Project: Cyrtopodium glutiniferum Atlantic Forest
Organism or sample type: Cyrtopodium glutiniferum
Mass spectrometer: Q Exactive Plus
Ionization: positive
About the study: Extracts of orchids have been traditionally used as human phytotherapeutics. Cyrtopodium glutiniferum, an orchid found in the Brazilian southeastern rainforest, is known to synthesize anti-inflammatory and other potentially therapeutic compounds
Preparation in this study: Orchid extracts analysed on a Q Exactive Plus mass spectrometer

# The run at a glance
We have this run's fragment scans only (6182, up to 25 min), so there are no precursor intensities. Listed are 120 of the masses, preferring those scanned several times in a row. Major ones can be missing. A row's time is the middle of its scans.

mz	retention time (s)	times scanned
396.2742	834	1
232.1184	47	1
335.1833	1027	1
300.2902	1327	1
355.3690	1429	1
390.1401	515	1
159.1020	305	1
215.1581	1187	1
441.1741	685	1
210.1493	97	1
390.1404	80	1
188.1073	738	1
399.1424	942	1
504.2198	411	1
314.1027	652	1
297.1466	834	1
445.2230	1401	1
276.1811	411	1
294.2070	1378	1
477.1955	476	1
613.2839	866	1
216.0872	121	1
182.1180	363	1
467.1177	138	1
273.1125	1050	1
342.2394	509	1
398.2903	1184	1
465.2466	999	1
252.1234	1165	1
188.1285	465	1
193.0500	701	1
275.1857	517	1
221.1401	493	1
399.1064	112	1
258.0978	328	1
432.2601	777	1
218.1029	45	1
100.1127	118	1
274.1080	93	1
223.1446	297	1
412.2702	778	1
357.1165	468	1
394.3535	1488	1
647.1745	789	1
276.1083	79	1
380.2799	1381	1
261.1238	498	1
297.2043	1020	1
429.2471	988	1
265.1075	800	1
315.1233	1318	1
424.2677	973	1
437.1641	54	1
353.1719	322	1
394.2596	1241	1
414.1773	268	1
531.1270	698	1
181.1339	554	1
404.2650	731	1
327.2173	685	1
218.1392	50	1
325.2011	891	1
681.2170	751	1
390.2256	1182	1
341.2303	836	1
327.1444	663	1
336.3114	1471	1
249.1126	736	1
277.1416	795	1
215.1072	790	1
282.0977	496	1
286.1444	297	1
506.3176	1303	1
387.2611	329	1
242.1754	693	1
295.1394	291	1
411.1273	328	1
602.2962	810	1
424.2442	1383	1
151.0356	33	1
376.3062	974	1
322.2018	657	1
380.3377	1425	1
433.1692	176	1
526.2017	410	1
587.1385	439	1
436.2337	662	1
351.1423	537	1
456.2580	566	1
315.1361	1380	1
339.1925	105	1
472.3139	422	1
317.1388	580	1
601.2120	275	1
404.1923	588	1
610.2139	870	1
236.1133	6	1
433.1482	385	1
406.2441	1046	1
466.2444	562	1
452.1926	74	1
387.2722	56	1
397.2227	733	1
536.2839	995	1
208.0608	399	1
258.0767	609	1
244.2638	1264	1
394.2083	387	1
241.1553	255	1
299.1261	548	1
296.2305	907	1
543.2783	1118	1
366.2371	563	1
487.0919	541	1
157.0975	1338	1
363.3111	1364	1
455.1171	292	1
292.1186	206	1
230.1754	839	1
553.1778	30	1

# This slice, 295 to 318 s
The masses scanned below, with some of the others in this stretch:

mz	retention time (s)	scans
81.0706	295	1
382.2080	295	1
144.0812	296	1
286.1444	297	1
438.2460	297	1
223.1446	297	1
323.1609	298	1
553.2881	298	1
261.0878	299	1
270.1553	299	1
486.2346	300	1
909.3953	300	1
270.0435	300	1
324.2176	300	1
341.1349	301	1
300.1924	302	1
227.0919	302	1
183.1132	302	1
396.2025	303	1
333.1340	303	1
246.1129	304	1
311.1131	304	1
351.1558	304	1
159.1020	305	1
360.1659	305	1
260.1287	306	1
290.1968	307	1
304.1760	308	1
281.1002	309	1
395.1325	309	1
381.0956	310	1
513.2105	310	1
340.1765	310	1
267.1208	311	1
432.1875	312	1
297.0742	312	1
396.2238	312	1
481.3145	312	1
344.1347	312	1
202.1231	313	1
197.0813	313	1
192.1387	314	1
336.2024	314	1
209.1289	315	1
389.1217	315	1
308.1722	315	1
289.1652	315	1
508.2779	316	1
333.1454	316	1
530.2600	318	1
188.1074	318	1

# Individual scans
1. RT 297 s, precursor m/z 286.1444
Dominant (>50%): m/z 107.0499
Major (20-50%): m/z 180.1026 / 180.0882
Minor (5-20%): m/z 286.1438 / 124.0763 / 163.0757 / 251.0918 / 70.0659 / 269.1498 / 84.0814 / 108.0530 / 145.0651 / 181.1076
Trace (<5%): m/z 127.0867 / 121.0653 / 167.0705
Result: Likely formula C17H19NO3 ([M+H]+, ion C17H20NO3+). Confidence 0.84.
Fragment ions:
- 70.0659 = C4H8N+
- 84.0814 = C5H10N+
- 107.0499 = C7H7O+
- 124.0763 = C7H10NO+
- 145.0651 = C10H9O+
- 163.0757 = C10H11O2+
- 180.1026 = C10H14NO2+
- 286.1438 = precursor

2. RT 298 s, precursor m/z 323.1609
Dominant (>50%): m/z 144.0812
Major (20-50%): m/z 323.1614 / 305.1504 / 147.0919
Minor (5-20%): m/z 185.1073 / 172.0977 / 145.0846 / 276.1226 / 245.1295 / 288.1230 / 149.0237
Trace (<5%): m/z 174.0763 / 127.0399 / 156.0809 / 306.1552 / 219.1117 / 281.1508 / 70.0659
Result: Likely formula C16H22N2O5 ([M+H]+, ion C16H23N2O5+). Confidence 0.99.
Fragment ions:
- 127.0399 = C6H7O3+
- 144.0812 = C10H10N+
- 147.0919 = C9H11N2+
- 149.0237 = C8H5O3+
- 172.0977 = C8H14NO3+
- 174.0763 = C7H12NO4+
- 245.1295 = C14H17N2O2+
- 305.1504 = C16H21N2O4+
- 323.1614 = precursor

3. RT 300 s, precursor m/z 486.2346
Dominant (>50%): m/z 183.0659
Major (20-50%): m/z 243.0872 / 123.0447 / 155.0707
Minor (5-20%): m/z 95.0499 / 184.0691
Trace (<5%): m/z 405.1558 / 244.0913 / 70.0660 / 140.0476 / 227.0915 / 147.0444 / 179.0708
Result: Likely formula C23H32O10 ([M+NH4]+, ion C23H36NO10+). Confidence 1.00.
Fragment ions:
- 95.0499 = C6H7O+
- 123.0447 = C7H7O2+
- 155.0707 = C8H11O3+
- 183.0659 = C9H11O4+
- 243.0872 = C11H15O6+
- 405.1558 = C21H25O8+

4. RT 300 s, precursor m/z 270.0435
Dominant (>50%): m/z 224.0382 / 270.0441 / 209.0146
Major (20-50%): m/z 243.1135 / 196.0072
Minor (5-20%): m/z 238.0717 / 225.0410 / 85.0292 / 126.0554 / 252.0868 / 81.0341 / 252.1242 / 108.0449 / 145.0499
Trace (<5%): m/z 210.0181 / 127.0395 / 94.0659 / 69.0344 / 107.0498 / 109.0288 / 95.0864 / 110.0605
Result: Likely formula C11H11NO5S ([M+H]+, ion C11H12NO5S+). Confidence 0.84.
Fragment ions:
- 81.0341 = C5H5O+
- 85.0292 = C4H5O2+
- 94.0659 = C6H8N+
- 108.0449 = C6H6NO+
- 126.0554 = C6H8NO2+
- 127.0395 = C6H7O3+
- 145.0499 = C6H9O4+
- 196.0072 = C8H6NO3S+
- 209.0146 = C9H7NO3S+•
- 224.0382 = C10H10NO3S+
- 238.0717 = C11H12NO5+
- 270.0441 = precursor

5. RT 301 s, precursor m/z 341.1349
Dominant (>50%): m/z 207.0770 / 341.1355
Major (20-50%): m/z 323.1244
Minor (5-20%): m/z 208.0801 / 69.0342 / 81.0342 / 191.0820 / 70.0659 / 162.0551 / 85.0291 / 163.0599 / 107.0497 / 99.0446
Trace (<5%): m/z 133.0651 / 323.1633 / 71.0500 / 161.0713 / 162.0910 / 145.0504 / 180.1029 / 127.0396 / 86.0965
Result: Likely formula C15H20N2O7 ([M+H]+, ion C15H21N2O7+). Confidence 0.77.
Fragment ions:
- 69.0342 = C4H5O+
- 70.0659 = C4H8N+
- 71.0500 = C4H7O+
- 81.0342 = C5H5O+
- 85.0291 = C4H5O2+
- 99.0446 = C5H7O2+
- 107.0497 = C7H7O+
- 133.0651 = C9H9O+
- 145.0504 = C6H9O4+
- 161.0713 = C9H9N2O+
- 162.0551 = C9H8NO2+
- 191.0820 = C10H11N2O2+
- 207.0770 = C10H11N2O3+
- 341.1355 = precursor

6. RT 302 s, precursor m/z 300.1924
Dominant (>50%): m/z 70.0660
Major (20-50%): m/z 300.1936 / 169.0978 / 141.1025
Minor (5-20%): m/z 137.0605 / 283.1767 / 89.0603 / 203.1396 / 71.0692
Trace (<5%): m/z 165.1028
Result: Likely formula C14H25N3O4 ([M+H]+, ion C14H26N3O4+). Confidence 0.93. Class: Carboxylic acids and derivatives.
Structure candidates for C14H25N3O4 [M+H]+, most likely first:
- Ala-Ile-Pro, CCC(C)C(NC(=O)C(C)N)C(=O)N1CCCC1C(=O)O: 0.20
- Ala-Leu-Pro, CC(C)CC(NC(=O)C(C)N)C(=O)N1CCCC1C(=O)O: 0.07
- none of these: 0.73
Fragment ions:
- 70.0660 = C4H8N+
- 137.0605 = C8H9O2+
- 141.1025 = C7H13N2O+
- 165.1028 = C9H13N2O+
- 169.0978 = C8H13N2O2+
- 203.1396 = C9H19N2O3+
- 300.1936 = precursor

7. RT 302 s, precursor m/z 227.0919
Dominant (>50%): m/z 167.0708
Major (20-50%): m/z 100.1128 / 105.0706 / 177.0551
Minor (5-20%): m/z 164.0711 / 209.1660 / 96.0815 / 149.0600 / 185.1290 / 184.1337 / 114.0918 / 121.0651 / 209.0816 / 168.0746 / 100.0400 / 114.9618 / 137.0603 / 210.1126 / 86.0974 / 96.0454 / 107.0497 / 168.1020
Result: Likely formula C11H14O5 ([M+H]+, ion C11H15O5+). Confidence 0.96.
Structure candidates for C11H14O5 [M+H]+, most likely first:
- Genipin, COC(=O)C1=COC(O)C2C(CO)=CCC12: 0.16
- COC(=O)C1=COC(O)C2C1CC1OC12C: 0.04
- none of these: 0.80
Fragment ions:
- 105.0706 = C8H9+
- 107.0497 = C7H7O+
- 121.0651 = C8H9O+
- 137.0603 = C8H9O2+
- 149.0600 = C9H9O2+
- 167.0708 = C9H11O3+
- 177.0551 = C10H9O3+
- 209.0816 = C11H13O4+

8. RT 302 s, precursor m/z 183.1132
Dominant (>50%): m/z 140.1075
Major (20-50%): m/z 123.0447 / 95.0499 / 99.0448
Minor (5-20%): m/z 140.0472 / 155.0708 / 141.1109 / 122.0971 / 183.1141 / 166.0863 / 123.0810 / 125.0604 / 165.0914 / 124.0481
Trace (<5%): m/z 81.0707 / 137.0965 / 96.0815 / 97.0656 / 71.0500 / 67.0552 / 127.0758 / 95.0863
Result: Likely formula C9H14N2O2 ([M+H]+, ion C9H15N2O2+). Confidence 0.77.
Fragment ions:
- 71.0500 = C4H7O+
- 81.0707 = C6H9+
- 95.0499 = C6H7O+
- 96.0815 = C6H10N+
- 97.0656 = C6H9O+
- 99.0448 = C5H7O2+
- 122.0971 = C8H12N+
- 123.0447 = C7H7O2+
- 123.0810 = C8H11O+
- 125.0604 = C7H9O2+
- 140.1075 = C8H14NO+
- 166.0863 = C9H12NO2+
- 183.1141 = precursor

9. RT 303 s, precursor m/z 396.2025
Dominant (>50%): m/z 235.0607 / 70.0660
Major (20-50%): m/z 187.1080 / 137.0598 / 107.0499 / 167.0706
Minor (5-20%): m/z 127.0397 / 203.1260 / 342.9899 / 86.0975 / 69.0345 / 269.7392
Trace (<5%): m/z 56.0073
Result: Ion formula probably C20H30NO7+. Confidence 0.61.
Fragment ions:
- 69.0345 = C4H5O+
- 107.0499 = C7H7O+
- 127.0397 = C6H7O3+
- 137.0598 = C8H9O2+
- 167.0706 = C9H11O3+
- 235.0607 = C12H11O5+

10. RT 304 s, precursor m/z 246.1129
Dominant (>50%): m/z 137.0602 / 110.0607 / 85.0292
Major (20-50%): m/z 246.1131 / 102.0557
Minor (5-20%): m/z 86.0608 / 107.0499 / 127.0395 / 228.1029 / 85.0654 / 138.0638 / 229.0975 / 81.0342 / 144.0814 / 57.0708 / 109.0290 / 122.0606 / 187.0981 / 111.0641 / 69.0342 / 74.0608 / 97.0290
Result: Composition C14H16NO3+; not identified further. Confidence 1.00. Class: Phenols.
Fragment ions:
- 57.0708 = C4H9+
- 69.0342 = C4H5O+
- 74.0608 = C3H8NO+
- 81.0342 = C5H5O+
- 85.0292 = C4H5O2+
- 85.0654 = C5H9O+
- 86.0608 = C4H8NO+
- 97.0290 = C5H5O2+
- 102.0557 = C4H8NO2+
- 107.0499 = C7H7O+
- 109.0290 = C6H5O2+
- 110.0607 = C6H8NO+
- 122.0606 = C7H8NO+
- 127.0395 = C6H7O3+
- 137.0602 = C8H9O2+
- 144.0814 = C10H10N+
- 228.1029 = C14H14NO2+
- 246.1131 = precursor

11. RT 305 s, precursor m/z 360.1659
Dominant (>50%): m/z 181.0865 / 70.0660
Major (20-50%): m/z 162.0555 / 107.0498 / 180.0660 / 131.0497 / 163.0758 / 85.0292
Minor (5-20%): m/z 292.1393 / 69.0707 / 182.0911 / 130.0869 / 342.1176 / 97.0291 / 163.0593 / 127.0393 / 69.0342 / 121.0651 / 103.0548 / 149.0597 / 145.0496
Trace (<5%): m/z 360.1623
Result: Composition C16H26NO8+; not identified further. Confidence 1.00.
Fragment ions:
- 69.0342 = C4H5O+
- 69.0707 = C5H9+
- 85.0292 = C4H5O2+
- 97.0291 = C5H5O2+
- 103.0548 = C8H7+
- 107.0498 = C7H7O+
- 121.0651 = C8H9O+
- 127.0393 = C6H7O3+
- 131.0497 = C9H7O+
- 145.0496 = C6H9O4+
- 149.0597 = C9H9O2+
- 162.0555 = C9H8NO2+
- 163.0758 = C10H11O2+
- 180.0660 = C9H10NO3+
- 181.0865 = C10H13O3+

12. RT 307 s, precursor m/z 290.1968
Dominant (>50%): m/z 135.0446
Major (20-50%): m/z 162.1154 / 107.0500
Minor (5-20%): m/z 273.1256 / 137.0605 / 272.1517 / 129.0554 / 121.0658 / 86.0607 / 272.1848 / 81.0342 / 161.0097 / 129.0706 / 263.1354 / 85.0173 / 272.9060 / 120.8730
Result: Ion formula probably C14H28NO5+. Confidence 0.73.
Fragment ions:
- 81.0342 = C5H5O+
- 86.0607 = C4H8NO+
- 107.0500 = C7H7O+
- 121.0658 = C8H9O+
- 129.0554 = C6H9O3+
- 129.0706 = C10H9+
- 135.0446 = C8H7O2+
- 137.0605 = C8H9O2+

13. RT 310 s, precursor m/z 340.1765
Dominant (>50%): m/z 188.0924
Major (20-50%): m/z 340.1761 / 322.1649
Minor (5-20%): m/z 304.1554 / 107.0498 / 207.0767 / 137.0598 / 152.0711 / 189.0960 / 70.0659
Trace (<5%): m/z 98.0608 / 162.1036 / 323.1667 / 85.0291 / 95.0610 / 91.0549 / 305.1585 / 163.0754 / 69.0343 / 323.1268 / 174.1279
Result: Likely formula C17H25NO6 ([M+H]+, ion C17H26NO6+). Confidence 0.82.
Fragment ions:
- 70.0659 = C4H8N+
- 85.0291 = C4H5O2+
- 98.0608 = C5H8NO+
- 107.0498 = C7H7O+
- 137.0598 = C8H9O2+
- 152.0711 = C8H10NO2+
- 188.0924 = C8H14NO4+
- 304.1554 = C17H22NO4+
- 340.1761 = precursor

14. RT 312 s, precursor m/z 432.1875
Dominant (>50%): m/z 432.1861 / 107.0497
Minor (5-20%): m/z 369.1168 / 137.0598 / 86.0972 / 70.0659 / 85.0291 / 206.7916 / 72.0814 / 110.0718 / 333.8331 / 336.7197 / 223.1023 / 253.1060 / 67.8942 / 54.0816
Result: By mass alone: 110.0718 C5H8N3+, 107.0497 C7H7O+, 86.0972 C5H12N+, 85.0291 C4H5O2+, 72.0814 C4H10N+, 70.0659 C4H8N+. Commonly read as 86.0972 (leucine or isoleucine immonium), though other structures fit.

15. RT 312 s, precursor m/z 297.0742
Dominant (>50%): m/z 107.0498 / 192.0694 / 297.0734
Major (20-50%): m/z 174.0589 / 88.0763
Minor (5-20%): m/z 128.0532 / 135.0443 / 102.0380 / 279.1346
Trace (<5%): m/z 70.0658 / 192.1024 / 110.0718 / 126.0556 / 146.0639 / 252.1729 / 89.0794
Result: Composition C12H18KO6+; not identified further. This ion alone may not settle the call.

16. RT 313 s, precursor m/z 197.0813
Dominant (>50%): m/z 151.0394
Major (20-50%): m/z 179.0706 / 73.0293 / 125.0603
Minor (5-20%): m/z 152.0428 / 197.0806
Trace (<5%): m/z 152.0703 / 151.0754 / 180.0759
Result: Composition C10H13O4+; not identified further. Confidence 1.00. Class: Organooxygen compounds.
Fragment ions:
- 73.0293 = C3H5O2+
- 125.0603 = C7H9O2+
- 151.0394 = C8H7O3+
- 151.0754 = C9H11O2+
- 179.0706 = C10H11O3+
- 197.0806 = precursor

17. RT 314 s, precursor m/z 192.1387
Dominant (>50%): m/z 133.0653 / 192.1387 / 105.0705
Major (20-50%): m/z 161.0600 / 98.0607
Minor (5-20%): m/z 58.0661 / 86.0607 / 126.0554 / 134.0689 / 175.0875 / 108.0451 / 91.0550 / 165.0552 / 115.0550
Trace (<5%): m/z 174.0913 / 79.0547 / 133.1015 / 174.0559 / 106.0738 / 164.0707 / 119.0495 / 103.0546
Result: Composition C12H18NO+; not identified further. Confidence 0.99.
Fragment ions:
- 58.0661 = C3H8N+
- 86.0607 = C4H8NO+
- 91.0550 = C7H7+
- 98.0607 = C5H8NO+
- 105.0705 = C8H9+
- 108.0451 = C6H6NO+
- 115.0550 = C9H7+
- 133.0653 = C9H9O+
- 192.1387 = precursor

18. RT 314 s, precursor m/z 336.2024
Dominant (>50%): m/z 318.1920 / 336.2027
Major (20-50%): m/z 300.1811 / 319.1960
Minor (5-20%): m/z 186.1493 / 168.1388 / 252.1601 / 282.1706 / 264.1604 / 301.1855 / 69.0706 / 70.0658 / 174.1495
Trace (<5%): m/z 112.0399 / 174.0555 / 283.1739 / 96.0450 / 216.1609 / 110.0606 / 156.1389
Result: Likely formula C15H29NO7 ([M+H]+, ion C15H30NO7+). Confidence 0.99.
Fragment ions:
- 69.0706 = C5H9+
- 70.0658 = C4H8N+
- 112.0399 = C5H6NO2+
- 168.1388 = C10H18NO+
- 174.0555 = C10H8NO2+
- 174.1495 = C9H20NO2+
- 186.1493 = C10H20NO2+
- 252.1601 = C14H22NO3+
- 264.1604 = C15H22NO3+
- 282.1706 = C15H24NO4+
- 318.1920 = C15H28NO6+
- 336.2027 = precursor

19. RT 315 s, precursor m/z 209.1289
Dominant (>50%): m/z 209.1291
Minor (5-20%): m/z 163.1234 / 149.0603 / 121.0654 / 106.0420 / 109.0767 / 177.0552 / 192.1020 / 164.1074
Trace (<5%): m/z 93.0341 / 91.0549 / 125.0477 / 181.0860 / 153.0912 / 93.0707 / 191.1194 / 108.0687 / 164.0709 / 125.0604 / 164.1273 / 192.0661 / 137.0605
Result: Composition C11H17N2O2+; not identified further. Confidence 0.99.
Fragment ions:
- 91.0549 = C7H7+
- 93.0341 = C6H5O+
- 93.0707 = C7H9+
- 106.0420 = C7H6O+•
- 108.0687 = C6H8N2+•
- 109.0767 = C6H9N2+
- 121.0654 = C8H9O+
- 125.0477 = C6H7NO2+•
- 125.0604 = C7H9O2+
- 137.0605 = C8H9O2+
- 149.0603 = C9H9O2+
- 153.0912 = C9H13O2+
- 163.1234 = C10H15N2+
- 164.0709 = C9H10NO2+
- 164.1074 = C10H14NO+
- 191.1194 = C11H15N2O+
- 192.1020 = C11H14NO2+
- 209.1291 = precursor

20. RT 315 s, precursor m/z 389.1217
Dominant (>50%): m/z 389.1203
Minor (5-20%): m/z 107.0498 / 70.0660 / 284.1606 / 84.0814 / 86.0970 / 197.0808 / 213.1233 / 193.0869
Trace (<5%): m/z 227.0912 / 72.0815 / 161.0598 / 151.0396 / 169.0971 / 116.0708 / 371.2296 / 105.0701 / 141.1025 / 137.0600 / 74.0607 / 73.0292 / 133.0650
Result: By mass alone: 141.1025 C7H13N2O+, 133.0650 C9H9O+, 116.0708 C5H10NO2+, 107.0498 C7H7O+, 105.0701 C8H9+, 86.0970 C5H12N+, 84.0814 C5H10N+, 74.0607 C3H8NO+, 73.0292 C3H5O2+, 72.0815 C4H10N+, 70.0660 C4H8N+. Commonly read as 86.0970 (leucine or isoleucine immonium), 84.0814 (lysine or pipecolate immonium), 70.0660 (proline immonium), though other structures fit.

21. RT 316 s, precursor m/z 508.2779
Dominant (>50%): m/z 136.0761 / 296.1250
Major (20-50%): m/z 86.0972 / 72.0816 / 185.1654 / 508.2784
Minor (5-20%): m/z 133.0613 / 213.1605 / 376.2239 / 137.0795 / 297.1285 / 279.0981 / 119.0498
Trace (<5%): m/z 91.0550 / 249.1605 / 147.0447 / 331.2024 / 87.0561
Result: Likely formula C24H37N5O7 ([M+H]+, ion C24H38N5O7+). Confidence 1.00. Class: Polypeptides.
Fragment ions:
- 72.0816 = C4H10N+
- 86.0972 = C5H12N+
- 91.0550 = C7H7+
- 119.0498 = C8H7O+
- 133.0613 = C4H9N2O3+
- 136.0761 = C8H10NO+
- 185.1654 = C10H21N2O+
- 213.1605 = C11H21N2O2+
- 249.1605 = C14H21N2O2+
- 279.0981 = C13H15N2O5+
- 296.1250 = C13H18N3O5+
- 376.2239 = C20H30N3O4+
- 508.2784 = precursor

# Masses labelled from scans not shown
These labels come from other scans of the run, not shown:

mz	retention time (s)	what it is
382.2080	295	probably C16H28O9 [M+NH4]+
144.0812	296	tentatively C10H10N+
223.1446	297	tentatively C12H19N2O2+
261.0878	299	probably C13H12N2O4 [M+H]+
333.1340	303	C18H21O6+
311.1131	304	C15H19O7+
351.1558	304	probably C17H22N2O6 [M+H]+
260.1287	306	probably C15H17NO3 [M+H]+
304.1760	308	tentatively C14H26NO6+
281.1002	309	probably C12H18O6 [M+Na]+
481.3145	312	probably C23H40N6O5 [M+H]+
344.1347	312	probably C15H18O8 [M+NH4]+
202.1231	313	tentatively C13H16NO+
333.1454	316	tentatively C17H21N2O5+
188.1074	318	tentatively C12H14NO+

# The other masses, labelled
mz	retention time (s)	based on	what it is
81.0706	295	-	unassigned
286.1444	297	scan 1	probably C17H19NO3 [M+H]+
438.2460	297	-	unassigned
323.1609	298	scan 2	probably C16H22N2O5 [M+H]+
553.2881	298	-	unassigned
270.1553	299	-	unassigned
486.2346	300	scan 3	probably C23H32O10 [M+NH4]+
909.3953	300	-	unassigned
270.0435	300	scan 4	probably C11H11NO5S [M+H]+
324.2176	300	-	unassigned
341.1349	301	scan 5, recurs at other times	probably C15H20N2O7 [M+H]+ (perhaps background, or a peak's tail)
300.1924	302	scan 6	probably C14H25N3O4 [M+H]+
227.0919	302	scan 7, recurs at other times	probably C11H14O5 [M+H]+ (perhaps background, or a peak's tail)
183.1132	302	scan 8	probably C9H14N2O2 [M+H]+
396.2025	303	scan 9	tentatively C20H30NO7+
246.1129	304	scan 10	C14H16NO3+
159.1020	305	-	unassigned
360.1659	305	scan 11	C16H26NO8+
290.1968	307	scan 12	tentatively C14H28NO5+
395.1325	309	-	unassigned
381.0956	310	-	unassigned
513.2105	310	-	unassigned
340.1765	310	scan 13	probably C17H25NO6 [M+H]+
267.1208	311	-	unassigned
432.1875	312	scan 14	unassigned
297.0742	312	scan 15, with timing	probably [M+K]+ of the molecule that gives 281.1002 (C12H18O6)
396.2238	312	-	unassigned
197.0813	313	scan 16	C10H13O4+
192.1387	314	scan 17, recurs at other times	C12H18NO+ (perhaps background, or a peak's tail)
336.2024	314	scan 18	probably C15H29NO7 [M+H]+
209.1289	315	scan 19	C11H17N2O2+
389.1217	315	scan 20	unassigned
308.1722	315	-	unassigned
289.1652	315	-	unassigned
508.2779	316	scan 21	probably C24H37N5O7 [M+H]+
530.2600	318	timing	probably [M+Na]+ of the molecule that gives 508.2779 (C24H37N5O7)

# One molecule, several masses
- At 309 s, 2 masses probably come from one molecule, C12H18O6: 281.1002 [M+Na]+ and 297.0742 [M+K]+.
- At 316 s, 2 masses probably come from one molecule, C24H37N5O7: 508.2779 [M+H]+ and 530.2600 [M+Na]+.